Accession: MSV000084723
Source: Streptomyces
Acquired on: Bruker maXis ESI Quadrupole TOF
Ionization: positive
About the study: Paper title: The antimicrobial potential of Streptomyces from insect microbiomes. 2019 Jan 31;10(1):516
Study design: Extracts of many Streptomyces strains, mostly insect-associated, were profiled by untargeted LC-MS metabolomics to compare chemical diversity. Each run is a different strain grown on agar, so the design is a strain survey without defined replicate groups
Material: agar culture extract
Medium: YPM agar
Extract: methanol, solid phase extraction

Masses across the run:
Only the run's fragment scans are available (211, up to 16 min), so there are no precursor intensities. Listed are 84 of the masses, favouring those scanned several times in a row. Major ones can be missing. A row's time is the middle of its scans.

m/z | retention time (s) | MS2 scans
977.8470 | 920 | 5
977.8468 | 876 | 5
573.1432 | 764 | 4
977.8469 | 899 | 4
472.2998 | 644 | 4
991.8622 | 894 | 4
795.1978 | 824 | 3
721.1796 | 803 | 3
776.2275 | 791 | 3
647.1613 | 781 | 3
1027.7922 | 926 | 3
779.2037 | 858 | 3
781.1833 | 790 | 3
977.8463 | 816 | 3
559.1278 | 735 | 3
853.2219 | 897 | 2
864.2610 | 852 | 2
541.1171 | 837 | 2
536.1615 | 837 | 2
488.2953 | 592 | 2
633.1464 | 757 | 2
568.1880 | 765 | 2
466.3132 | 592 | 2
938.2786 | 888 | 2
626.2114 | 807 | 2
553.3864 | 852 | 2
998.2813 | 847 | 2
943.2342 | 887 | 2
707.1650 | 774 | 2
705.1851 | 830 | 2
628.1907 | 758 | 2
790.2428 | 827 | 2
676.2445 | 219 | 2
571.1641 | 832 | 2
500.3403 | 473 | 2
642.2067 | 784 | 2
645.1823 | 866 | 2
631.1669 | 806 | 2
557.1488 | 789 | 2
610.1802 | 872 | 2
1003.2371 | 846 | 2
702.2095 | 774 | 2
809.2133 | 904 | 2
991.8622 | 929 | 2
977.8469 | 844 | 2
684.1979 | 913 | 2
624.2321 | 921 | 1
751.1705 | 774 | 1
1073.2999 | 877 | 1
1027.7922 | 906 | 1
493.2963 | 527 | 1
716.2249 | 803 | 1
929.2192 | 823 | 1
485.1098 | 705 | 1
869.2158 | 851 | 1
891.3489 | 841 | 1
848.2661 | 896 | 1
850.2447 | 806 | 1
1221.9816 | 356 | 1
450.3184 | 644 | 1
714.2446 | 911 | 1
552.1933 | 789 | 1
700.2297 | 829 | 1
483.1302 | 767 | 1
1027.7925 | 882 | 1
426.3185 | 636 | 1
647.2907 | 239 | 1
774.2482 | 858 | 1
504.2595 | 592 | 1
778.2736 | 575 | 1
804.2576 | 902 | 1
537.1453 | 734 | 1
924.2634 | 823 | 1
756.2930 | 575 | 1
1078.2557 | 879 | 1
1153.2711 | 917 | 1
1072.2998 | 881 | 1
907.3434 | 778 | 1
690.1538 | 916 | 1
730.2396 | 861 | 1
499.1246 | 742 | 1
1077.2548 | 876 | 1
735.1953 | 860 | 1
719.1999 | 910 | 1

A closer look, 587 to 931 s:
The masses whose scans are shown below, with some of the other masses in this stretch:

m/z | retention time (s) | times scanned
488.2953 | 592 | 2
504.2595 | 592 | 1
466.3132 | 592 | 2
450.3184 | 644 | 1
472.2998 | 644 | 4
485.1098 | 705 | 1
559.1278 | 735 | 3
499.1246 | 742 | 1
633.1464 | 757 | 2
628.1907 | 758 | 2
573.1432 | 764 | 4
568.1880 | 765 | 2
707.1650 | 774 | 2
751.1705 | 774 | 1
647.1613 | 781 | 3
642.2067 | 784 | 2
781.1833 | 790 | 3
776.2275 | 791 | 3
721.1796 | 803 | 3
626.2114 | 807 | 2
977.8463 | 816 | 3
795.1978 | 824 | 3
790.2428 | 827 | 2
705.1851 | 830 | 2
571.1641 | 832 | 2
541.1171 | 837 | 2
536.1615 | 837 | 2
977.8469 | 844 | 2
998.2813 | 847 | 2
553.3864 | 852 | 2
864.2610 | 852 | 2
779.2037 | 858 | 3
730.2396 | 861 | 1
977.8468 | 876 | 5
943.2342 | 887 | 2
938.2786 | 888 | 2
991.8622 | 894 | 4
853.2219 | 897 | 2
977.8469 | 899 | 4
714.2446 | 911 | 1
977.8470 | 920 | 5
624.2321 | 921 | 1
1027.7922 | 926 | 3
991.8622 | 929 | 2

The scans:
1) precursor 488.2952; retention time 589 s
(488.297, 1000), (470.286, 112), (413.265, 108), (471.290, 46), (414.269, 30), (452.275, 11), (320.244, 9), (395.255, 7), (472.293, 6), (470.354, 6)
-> [M+Na]+ of C26H43NO6; probably glycocholic acid, CC(CCC(=O)NCC(=O)O)C1CCC2C3C(O)CC4CC(O)CCC4(C)C3CC(O)C12C or a near isomer. Estimated probability 0.81. Likely class: Steroids and steroid derivatives.
Peak assignments:
- 320.244 = C16H34NO5+ (loss of C10H9NaO)
- 413.265 = C24H38NaO4+ (loss of C2H5NO2)
- 470.286 = C26H41NNaO5+ (loss of H2O)
- 488.297 = C26H43NNaO6+ (precursor)
Ranked candidates for C26H43NO6 [M+Na]+:
- glycocholic acid, CC(CCC(=O)NCC(=O)O)C1CCC2C3C(O)CC4CC(O)CCC4(C)C3CC(O)C12C, p=39%
- CC(CCC(=O)NCC(=O)O)C1CCC2C3CC(O)C4CC(O)CCC4(C)C3CC(O)C12C, p=11%
- CC(CCC(=O)NCC(=O)O)C1CCC2C3(O)CCC4CC(O)CCC4(C)C3CC(O)C12C, p=5%
- other, p=45%

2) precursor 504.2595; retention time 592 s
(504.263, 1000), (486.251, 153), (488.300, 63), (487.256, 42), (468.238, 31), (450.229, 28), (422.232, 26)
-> Precursor loses H2O to 486.251, 2 H2O to 468.238, 3 H2O to 450.229.

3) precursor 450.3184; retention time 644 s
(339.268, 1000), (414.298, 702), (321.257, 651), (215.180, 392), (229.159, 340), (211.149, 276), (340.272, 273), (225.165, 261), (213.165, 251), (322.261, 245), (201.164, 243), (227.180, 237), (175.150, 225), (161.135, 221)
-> [M+H]+ of C26H43NO5, probably Glycoursodeoxycholic acid, CC(CCC(=O)NCC(=O)O)C1CCC2C3C(O)CC4CC(O)CCC4(C)C3CCC12C. Estimated probability 0.79.
Peak assignments:
- 175.150 = C13H19+
- 201.164 = C15H21+
- 211.149 = C16H19+
- 213.165 = C16H21+
- 215.180 = C16H23+
- 225.165 = C17H21+
- 227.180 = C17H23+
- 229.159 = C16H21O+
- 321.257 = C24H33+
- 339.268 = C24H35O+
- 414.298 = C26H40NO3+ (loss of 2 H2O)
Ranked candidates for C26H43NO5 [M+H]+:
- Glycoursodeoxycholic acid, CC(CCC(=O)NCC(=O)O)C1CCC2C3C(O)CC4CC(O)CCC4(C)C3CCC12C, p=79%
- glycodeoxycholic acid, CC(CCC(=O)NCC(=O)O)C1CCC2C3CCC4CC(O)CCC4(C)C3CC(O)C12C, p=3%
- other, p=18%

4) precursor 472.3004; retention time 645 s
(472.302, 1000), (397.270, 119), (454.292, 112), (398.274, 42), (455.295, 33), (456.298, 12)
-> Appears at about the same time as scan 3, and the two masses fit one molecule, C26H43NO5, as [M+H]+ there and [M+Na]+ here. Without that clue: [M+Na]+ of C26H43NO5; best candidate, uncertain: glycodeoxycholic acid, CC(CCC(=O)NCC(=O)O)C1CCC2C3CCC4CC(O)CCC4(C)C3CC(O)C12C. Estimated probability 0.68. Likely class: Steroids and steroid derivatives.
Peak assignments:
- 397.270 = C24H38NaO3+ (loss of C2H5NO2)
- 454.292 = C26H41NNaO4+ (loss of H2O)
- 472.302 = C26H43NNaO5+ (precursor)
Ranked candidates for C26H43NO5 [M+Na]+:
- glycodeoxycholic acid, CC(CCC(=O)NCC(=O)O)C1CCC2C3CCC4CC(O)CCC4(C)C3CC(O)C12C, p=68%
- Glycoursodeoxycholic acid, CC(CCC(=O)NCC(=O)O)C1CCC2C3C(O)CC4CC(O)CCC4(C)C3CCC12C, p=4%
- Glycohyodeoxycholic acid, CC(CCC(=O)NCC(=O)O)C1CCC2C3CC(O)C4CC(O)CCC4(C)C3CCC12C, p=4%
- other, p=24%

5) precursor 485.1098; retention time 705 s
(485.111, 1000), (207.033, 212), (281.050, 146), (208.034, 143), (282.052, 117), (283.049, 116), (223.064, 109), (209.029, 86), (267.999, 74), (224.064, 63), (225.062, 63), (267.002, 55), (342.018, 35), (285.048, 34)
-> Reads as siloxane background ion. Estimated probability 0.95.

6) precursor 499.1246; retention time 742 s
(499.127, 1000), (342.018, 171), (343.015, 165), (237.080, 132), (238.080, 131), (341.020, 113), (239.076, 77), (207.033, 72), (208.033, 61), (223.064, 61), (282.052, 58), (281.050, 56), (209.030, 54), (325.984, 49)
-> Reads as metal adduct ion. Estimated probability 0.62.

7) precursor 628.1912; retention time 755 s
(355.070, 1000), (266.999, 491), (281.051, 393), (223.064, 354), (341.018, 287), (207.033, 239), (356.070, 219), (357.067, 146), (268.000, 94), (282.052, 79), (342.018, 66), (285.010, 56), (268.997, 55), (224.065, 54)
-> Unassigned.

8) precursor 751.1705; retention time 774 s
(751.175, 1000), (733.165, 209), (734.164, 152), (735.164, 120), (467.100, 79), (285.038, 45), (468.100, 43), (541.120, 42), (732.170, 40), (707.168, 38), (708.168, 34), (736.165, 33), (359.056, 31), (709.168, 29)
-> Precursor loses H2O to 733.165, C2H2O to 709.168, HNCO to 708.168.

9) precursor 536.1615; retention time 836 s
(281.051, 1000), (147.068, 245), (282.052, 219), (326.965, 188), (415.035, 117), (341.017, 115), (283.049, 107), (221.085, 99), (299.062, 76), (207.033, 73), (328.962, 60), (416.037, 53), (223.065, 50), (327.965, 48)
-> Reads as siloxane background ion. Estimated probability 0.95.

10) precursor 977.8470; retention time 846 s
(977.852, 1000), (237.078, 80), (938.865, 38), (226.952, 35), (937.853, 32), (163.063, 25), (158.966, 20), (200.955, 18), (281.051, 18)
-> Reads as siloxane background ion. This scan alone may not settle the call. Estimated probability 0.93.

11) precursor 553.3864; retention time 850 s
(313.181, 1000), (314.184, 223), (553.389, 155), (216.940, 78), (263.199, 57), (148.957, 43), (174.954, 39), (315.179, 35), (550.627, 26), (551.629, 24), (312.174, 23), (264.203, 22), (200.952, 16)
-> Likely formula C30H58O5S ([M+Na]+, ion C30H58NaO5S+). Estimated probability 0.70.
Ranked candidates for C30H58O5S [M+Na]+:
- Didodecyl 3,3'-sulphinylbispropionate, CCCCCCCCCCCCOC(=O)CC[S+]([O-])CCC(=O)OCCCCCCCCCCCC, p=37%
- other, p=63%

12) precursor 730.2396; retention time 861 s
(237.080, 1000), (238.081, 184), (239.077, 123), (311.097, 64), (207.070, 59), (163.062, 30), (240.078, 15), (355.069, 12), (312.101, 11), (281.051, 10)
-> Candidate ion formulas, none certain: C28H44NO21+ 0.19.

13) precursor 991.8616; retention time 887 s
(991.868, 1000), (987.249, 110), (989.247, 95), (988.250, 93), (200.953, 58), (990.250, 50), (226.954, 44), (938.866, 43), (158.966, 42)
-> Reads as siloxane background ion. This scan alone may not settle the call. Estimated probability 0.91.

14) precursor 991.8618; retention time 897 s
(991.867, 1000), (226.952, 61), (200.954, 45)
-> Reads as siloxane background ion. This scan alone may not settle the call. Estimated probability 0.93.

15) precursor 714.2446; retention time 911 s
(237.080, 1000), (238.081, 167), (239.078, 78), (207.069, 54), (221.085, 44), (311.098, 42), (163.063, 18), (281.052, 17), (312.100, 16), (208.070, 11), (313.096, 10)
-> Candidate ion formulas, none certain: C28H44NO20+ 0.17.

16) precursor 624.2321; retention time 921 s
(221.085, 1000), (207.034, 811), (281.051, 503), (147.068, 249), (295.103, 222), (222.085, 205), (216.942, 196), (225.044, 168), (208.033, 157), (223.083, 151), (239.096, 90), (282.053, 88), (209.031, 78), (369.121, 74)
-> Reads as siloxane background ion. Estimated probability 0.95.

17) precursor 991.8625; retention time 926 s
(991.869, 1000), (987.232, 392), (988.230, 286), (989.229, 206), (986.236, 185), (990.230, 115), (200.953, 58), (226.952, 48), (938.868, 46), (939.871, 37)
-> Reads as siloxane background ion. This scan alone may not settle the call. Estimated probability 0.93.

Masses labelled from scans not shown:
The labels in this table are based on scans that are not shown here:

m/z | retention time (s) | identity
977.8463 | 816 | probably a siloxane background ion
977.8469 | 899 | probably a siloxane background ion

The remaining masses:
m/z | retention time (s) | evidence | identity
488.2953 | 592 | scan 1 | likely glycocholic acid or an isomer, C26H43NO6 [M+Na]+
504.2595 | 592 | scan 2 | unassigned
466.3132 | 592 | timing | probably [M+H]+ of the molecule that gives 488.2953 (likely glycocholic acid or an isomer)
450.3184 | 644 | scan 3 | likely Glycoursodeoxycholic acid, C26H43NO5 [M+H]+
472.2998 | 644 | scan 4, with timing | tentatively glycodeoxycholic acid, C26H43NO5 [M+Na]+, though it may just be [M+Na]+ of the molecule that gives 450.3184 (likely Glycoursodeoxycholic acid)
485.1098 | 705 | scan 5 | probably a siloxane background ion
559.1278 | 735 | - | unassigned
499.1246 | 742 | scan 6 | probably a metal adduct ion
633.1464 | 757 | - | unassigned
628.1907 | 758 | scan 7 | unassigned
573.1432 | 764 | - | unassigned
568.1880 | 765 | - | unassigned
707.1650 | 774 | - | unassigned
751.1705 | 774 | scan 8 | unassigned
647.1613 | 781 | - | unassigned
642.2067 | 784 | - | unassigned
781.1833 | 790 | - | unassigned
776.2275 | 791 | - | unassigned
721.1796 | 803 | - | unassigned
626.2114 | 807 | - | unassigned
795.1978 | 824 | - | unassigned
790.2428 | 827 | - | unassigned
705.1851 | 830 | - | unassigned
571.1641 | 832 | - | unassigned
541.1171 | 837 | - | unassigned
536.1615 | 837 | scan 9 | probably a siloxane background ion
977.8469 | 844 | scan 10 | probably a siloxane background ion
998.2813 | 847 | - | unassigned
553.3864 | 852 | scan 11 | probably C30H58O5S [M+Na]+
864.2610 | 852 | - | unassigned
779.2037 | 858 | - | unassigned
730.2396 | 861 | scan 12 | unassigned
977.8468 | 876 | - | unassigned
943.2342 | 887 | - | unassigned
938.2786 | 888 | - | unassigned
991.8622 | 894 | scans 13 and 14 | probably a siloxane background ion
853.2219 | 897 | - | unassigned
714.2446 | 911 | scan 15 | unassigned
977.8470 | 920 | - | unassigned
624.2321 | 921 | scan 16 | probably a siloxane background ion
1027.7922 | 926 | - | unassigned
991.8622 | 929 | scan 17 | probably a siloxane background ion

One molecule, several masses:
- At 592 s, 2 masses probably come from one molecule, likely glycocholic acid or an isomer (C26H43NO6): 488.2953 [M+Na]+ and 466.3132 [M+H]+.